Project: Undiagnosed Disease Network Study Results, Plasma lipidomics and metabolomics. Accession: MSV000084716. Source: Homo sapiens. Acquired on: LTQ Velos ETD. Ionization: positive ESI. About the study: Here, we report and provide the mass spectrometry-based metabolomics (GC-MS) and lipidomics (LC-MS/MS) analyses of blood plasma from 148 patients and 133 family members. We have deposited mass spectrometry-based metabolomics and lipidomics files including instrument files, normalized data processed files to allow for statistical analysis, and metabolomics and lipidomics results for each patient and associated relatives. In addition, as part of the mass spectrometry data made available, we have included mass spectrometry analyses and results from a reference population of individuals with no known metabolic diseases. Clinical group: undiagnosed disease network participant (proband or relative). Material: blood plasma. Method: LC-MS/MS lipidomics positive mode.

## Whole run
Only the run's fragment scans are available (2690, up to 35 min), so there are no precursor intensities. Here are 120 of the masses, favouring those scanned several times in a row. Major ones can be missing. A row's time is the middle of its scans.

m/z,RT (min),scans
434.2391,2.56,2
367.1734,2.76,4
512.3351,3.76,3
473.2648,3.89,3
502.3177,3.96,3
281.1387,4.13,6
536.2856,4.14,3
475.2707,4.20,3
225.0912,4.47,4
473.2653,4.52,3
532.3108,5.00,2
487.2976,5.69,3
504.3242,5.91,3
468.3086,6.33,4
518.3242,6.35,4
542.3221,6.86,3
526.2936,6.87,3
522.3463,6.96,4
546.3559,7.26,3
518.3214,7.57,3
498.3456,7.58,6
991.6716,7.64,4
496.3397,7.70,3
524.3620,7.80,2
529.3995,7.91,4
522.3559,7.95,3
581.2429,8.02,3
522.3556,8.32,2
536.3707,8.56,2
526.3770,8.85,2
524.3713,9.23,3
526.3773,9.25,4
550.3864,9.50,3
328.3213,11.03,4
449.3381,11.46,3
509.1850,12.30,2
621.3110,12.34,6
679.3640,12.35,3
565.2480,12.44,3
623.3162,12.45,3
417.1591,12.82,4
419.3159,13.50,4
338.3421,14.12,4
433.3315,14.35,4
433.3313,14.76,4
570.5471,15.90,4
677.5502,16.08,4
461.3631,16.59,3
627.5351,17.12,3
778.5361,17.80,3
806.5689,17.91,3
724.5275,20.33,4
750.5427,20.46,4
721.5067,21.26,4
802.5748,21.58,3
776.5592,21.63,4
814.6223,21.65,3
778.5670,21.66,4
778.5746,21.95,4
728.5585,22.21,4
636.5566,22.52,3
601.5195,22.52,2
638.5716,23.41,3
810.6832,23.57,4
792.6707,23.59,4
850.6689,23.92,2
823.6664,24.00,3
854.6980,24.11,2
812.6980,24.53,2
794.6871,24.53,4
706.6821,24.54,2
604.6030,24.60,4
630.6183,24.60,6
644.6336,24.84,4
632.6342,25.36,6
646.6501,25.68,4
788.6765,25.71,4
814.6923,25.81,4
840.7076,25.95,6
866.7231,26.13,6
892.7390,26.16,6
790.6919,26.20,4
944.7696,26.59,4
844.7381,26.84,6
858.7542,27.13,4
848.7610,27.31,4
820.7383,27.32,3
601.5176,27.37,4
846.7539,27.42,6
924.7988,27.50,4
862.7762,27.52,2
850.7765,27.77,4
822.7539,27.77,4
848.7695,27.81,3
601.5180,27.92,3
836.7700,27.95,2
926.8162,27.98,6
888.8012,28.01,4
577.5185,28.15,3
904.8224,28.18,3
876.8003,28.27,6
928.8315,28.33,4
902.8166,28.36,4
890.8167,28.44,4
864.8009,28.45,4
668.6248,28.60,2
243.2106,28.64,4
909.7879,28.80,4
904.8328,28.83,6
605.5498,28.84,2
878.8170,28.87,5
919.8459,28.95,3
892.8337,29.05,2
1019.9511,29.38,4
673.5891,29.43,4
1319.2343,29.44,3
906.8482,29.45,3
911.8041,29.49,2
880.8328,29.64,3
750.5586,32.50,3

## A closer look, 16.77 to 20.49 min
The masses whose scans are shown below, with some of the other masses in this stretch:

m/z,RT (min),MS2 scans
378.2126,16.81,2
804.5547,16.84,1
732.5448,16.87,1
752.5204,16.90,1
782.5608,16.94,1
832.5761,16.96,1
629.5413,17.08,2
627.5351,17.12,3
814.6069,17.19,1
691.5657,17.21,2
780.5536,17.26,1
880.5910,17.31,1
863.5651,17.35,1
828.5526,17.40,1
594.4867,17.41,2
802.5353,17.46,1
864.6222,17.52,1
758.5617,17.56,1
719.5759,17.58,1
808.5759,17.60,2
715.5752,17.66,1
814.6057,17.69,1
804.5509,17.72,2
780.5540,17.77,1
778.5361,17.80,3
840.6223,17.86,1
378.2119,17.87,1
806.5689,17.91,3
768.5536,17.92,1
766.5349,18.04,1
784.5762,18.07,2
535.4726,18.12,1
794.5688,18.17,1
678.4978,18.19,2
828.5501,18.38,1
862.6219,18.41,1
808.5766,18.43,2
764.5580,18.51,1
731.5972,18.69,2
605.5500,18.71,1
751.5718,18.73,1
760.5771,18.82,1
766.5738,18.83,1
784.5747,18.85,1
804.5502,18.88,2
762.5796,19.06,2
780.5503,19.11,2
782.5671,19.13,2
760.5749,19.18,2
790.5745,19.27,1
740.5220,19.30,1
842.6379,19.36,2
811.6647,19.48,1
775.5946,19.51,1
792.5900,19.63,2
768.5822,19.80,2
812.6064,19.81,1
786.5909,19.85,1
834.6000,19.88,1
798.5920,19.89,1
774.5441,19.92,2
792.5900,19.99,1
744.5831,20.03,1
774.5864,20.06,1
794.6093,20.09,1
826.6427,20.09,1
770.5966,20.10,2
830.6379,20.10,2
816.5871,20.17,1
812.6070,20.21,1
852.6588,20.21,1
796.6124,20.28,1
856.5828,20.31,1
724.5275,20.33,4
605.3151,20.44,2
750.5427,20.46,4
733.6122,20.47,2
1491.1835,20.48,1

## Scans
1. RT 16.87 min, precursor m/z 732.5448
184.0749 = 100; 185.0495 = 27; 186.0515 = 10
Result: Best ion formula, uncertain: C40H77NO8P+. What was isolated is the M+2 isotope of that ion.

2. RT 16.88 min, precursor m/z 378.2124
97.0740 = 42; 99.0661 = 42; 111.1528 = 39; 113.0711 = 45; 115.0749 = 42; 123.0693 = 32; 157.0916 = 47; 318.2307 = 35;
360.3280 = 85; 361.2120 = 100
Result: By mass alone: 113.0711 C5H9N2O+, 99.0661 C3H7N4+. Formula: undetermined. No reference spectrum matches.

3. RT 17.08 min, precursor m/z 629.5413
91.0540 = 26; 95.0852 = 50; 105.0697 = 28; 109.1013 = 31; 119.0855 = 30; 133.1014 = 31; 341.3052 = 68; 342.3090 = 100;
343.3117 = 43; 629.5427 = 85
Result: Best ion formula, uncertain: C41H71O4+. Likely class: Glycerolipids. What was isolated is the M+2 isotope of that ion.

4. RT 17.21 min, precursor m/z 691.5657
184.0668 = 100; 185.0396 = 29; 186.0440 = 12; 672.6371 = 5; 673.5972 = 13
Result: Reads as inorganic or metal-containing ion. This scan alone may not settle the call.

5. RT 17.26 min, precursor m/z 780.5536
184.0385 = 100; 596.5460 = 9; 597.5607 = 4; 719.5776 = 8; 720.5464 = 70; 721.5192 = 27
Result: Probably PC 36:5, C44H78NO8P, as [M+H]+.

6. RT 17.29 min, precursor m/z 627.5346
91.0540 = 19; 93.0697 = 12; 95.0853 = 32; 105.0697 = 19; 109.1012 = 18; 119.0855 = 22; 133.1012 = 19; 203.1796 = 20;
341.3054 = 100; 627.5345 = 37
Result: Best ion formula, uncertain: C41H71O4+.

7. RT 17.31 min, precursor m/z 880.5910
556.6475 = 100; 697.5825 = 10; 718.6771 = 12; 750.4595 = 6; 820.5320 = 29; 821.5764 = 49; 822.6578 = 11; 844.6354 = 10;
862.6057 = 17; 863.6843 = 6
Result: Best ion formula, uncertain: C45H87NO13P+.

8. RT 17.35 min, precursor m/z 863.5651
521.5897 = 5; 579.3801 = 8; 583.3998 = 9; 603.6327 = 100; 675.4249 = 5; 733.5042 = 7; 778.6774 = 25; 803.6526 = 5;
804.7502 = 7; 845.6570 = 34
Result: Best ion formula, uncertain: C45H84O13P+. This scan alone may not settle the call. Some main peaks are unassigned, so the spectrum may be mixed.

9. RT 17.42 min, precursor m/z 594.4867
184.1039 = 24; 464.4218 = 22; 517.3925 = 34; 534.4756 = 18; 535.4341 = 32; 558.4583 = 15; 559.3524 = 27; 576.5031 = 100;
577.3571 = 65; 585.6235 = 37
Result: Composition C32H69NO6P+; not identified further. This scan alone may not settle the call.

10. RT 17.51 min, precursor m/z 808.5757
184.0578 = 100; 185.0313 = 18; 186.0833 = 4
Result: Best ion formula, uncertain: C46H81NO8P+. What was isolated is the M+2 isotope of that ion.

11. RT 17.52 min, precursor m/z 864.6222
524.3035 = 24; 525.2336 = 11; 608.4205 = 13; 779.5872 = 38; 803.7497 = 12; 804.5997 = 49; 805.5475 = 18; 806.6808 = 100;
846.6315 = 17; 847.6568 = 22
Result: Losses from the precursor: C3H9N to 805.5475, C2H4O2 to 804.5997. Best ion formula, uncertain: C46H90NO11S+. This scan alone may not settle the call.

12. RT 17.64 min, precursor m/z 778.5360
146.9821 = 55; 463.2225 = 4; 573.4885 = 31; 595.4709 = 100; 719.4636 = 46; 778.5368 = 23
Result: Losses from the precursor: C3H9N to 719.4636. Best ion formula, uncertain: C42H78NNaO8P+.

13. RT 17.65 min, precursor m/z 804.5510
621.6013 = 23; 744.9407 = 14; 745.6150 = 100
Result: Composition C44H80NNaO8P+; not identified further. This scan alone may not settle the call. Some main peaks are unassigned, so the spectrum may be mixed.

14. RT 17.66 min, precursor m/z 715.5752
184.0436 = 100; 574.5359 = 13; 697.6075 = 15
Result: Probably SM 35:2;O2, C40H79N2O6P, as [M+H]+. This scan alone may not settle the call.

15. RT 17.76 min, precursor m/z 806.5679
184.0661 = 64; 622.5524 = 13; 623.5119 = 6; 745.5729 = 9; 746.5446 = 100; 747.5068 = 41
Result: Composition C46H81NO8P+; not identified further. This scan alone may not settle the call.

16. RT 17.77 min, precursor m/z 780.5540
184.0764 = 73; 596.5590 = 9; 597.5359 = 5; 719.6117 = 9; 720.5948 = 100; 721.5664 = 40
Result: Best ion formula, uncertain: C44H79NO8P+.

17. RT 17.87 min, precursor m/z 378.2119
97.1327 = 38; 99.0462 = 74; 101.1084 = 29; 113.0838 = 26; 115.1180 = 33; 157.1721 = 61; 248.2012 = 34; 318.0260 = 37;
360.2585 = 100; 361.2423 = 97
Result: Best ion formula, uncertain: C17H32NO8+. This scan alone may not settle the call.

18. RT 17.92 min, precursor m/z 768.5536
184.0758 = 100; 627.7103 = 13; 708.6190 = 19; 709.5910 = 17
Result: Best ion formula, uncertain: C43H79NO8P+.

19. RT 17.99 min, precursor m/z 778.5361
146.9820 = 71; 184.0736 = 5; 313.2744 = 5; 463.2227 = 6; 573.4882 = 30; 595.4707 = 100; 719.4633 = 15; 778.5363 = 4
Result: Losses from the precursor: C3H9N to 719.4633. Best ion formula, uncertain: C42H78NNaO8P+.

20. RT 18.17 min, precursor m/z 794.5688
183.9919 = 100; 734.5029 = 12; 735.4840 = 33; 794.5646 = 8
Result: Best ion formula, uncertain: C45H81NO8P+. This scan alone may not settle the call.

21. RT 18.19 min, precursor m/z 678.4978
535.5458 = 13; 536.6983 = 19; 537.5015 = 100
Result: Reads as inorganic or metal-containing ion. This scan alone may not settle the call.

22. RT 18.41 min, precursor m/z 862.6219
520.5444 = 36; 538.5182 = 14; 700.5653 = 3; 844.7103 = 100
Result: Losses from the precursor: C12H20O10 to 538.5182. Best ion formula, uncertain: C46H88NO13+. This scan alone may not settle the call. Some main peaks are unassigned, so the spectrum may be mixed.

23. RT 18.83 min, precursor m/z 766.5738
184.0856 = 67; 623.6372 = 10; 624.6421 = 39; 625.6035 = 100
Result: Best ion formula, uncertain: C44H81NO7P+.

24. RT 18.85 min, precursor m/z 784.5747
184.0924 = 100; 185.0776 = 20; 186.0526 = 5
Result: Best ion formula, uncertain: C44H81NO8P+. What was isolated is the M+2 isotope of that ion.

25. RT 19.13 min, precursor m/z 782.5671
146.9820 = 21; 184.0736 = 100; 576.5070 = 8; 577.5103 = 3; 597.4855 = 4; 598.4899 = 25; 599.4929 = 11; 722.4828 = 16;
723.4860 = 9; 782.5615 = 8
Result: Best ion formula, uncertain: C42H82NNaO8P+.

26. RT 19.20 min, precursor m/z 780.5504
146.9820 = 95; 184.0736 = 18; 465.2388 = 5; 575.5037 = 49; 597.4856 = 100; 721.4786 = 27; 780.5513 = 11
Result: Losses from the precursor: C3H9N to 721.4786. Likely formula C42H80NO8P ([M+Na]+, ion C42H80NNaO8P+). Likely class: Glycerophospholipids.

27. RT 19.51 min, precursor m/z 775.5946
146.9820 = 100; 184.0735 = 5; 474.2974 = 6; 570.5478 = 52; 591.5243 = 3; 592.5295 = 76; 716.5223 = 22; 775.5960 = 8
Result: Losses from the precursor: C3H9N to 716.5223. Best ion formula, uncertain: C42H84N2O8P+. This scan alone may not settle the call.

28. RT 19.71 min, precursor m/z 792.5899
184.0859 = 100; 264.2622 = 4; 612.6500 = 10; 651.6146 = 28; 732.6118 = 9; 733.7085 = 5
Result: Probably PC 38:4, C46H84NO8P, as [M+H-H2O]+. This scan alone may not settle the call.

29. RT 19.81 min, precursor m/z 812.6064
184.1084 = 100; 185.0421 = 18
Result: Best ion formula, uncertain: C46H85NO8P+. What was isolated is the M+2 isotope of that ion.

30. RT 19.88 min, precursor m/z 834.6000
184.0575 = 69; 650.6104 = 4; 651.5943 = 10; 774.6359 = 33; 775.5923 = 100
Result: Best ion formula, uncertain: C48H85NO8P+. This scan alone may not settle the call.

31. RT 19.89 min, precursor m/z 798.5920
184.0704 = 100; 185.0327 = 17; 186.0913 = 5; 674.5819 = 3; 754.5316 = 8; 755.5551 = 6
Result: Composition C45H83NO8P+; not identified further. What was isolated is the M+2 isotope of that ion.

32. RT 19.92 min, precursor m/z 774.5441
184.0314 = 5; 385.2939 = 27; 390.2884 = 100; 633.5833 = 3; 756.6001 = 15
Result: Best ion formula, uncertain: C45H77NO7P+. This scan alone may not settle the call.

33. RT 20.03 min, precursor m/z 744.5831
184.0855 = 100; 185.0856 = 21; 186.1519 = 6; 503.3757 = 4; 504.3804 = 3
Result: Best ion formula, uncertain: C42H81NO7P+. What was isolated is the M+2 isotope of that ion.

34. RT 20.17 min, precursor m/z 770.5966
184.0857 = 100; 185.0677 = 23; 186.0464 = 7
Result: Tentatively the lipid PC O-36:4 (C44H82NO7P, [M+H]+). What was isolated is the M+2 isotope of that ion.

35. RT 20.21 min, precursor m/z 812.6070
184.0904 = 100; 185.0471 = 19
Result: Best ion formula, uncertain: C46H85NO8P+. What was isolated is the M+2 isotope of that ion.

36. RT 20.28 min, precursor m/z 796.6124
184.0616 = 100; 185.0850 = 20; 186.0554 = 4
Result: Best ion formula, uncertain: C46H85NO7P+. What was isolated is the M+2 isotope of that ion.

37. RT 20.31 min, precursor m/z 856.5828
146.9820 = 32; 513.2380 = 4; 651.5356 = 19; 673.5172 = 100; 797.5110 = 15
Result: Losses from the precursor: C3H9N to 797.5110. Tentatively the lipid PC 40:6 (C48H84NO8P, [M+Na]+).

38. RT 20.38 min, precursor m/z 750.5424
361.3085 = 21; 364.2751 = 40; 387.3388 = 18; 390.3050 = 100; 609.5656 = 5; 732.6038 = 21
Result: Best ion formula, uncertain: C43H77NO7P+. This scan alone may not settle the call.

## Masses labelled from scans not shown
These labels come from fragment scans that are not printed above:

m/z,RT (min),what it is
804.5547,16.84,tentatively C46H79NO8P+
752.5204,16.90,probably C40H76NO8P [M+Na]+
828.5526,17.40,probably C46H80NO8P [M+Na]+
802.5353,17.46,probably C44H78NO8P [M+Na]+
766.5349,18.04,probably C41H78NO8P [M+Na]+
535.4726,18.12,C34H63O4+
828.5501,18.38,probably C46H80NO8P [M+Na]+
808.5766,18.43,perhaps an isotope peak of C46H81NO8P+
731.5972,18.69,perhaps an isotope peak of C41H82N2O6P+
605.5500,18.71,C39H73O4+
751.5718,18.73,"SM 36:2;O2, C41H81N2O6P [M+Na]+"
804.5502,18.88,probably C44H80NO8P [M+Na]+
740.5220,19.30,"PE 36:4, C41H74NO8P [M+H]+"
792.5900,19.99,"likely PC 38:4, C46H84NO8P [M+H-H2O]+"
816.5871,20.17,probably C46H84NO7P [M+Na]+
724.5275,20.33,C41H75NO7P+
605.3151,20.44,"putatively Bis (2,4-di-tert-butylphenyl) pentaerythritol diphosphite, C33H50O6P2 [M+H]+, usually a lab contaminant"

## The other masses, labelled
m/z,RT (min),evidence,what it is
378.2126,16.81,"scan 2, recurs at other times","unassigned (perhaps background, or a peak's tail)"
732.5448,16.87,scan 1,perhaps an isotope peak of C40H77NO8P+
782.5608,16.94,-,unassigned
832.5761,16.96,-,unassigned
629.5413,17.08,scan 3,perhaps an isotope peak of C41H71O4+
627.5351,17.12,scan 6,tentatively C41H71O4+
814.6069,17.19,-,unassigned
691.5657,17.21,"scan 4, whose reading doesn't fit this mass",unassigned
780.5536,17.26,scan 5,"likely PC 36:5, C44H78NO8P [M+H]+"
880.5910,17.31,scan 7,tentatively C45H87NO13P+
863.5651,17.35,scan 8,tentatively C45H84O13P+ (the spectrum may be mixed)
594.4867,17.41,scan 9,probably C32H69NO6P+
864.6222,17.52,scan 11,tentatively C46H90NO11S+
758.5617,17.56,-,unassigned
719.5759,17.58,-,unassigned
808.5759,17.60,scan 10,perhaps an isotope peak of C46H81NO8P+
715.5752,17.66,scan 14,"likely SM 35:2;O2, C40H79N2O6P [M+H]+"
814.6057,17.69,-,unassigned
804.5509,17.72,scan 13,probably C44H80NNaO8P+ (the spectrum may be mixed)
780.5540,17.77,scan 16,tentatively C44H79NO8P+
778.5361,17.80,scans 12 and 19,tentatively C42H78NNaO8P+
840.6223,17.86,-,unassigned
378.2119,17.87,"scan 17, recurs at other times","tentatively C17H32NO8+ (perhaps background, or a peak's tail)"
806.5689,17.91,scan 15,probably C46H81NO8P+
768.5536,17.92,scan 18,tentatively C43H79NO8P+
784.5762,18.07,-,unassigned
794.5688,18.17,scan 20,tentatively C45H81NO8P+
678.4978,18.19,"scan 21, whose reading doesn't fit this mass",unassigned
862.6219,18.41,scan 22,tentatively C46H88NO13+ (the spectrum may be mixed)
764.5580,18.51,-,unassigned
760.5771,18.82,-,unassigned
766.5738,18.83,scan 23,tentatively C44H81NO7P+
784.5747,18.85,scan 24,perhaps an isotope peak of C44H81NO8P+
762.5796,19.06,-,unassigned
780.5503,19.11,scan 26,probably C42H80NO8P [M+Na]+
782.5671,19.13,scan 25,tentatively C42H82NNaO8P+
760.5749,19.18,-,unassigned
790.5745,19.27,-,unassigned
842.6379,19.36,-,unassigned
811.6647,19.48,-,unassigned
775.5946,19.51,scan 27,tentatively C42H84N2O8P+
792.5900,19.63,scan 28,"likely PC 38:4, C46H84NO8P [M+H-H2O]+"
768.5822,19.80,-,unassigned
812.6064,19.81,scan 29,perhaps an isotope peak of C46H85NO8P+
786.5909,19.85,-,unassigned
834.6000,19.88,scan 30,tentatively C48H85NO8P+
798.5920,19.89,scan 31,perhaps an isotope peak of C45H83NO8P+
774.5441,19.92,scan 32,tentatively C45H77NO7P+
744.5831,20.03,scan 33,perhaps an isotope peak of C42H81NO7P+
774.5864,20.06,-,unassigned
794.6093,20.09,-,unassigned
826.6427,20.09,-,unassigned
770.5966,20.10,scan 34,perhaps an isotope peak of C44H83NO7P+
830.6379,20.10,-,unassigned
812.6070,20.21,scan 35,perhaps an isotope peak of C46H85NO8P+
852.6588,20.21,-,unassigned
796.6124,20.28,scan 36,perhaps an isotope peak of C46H85NO7P+
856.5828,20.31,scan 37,"tentatively PC 40:6, C48H84NO8P [M+Na]+"
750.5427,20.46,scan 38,tentatively C43H77NO7P+
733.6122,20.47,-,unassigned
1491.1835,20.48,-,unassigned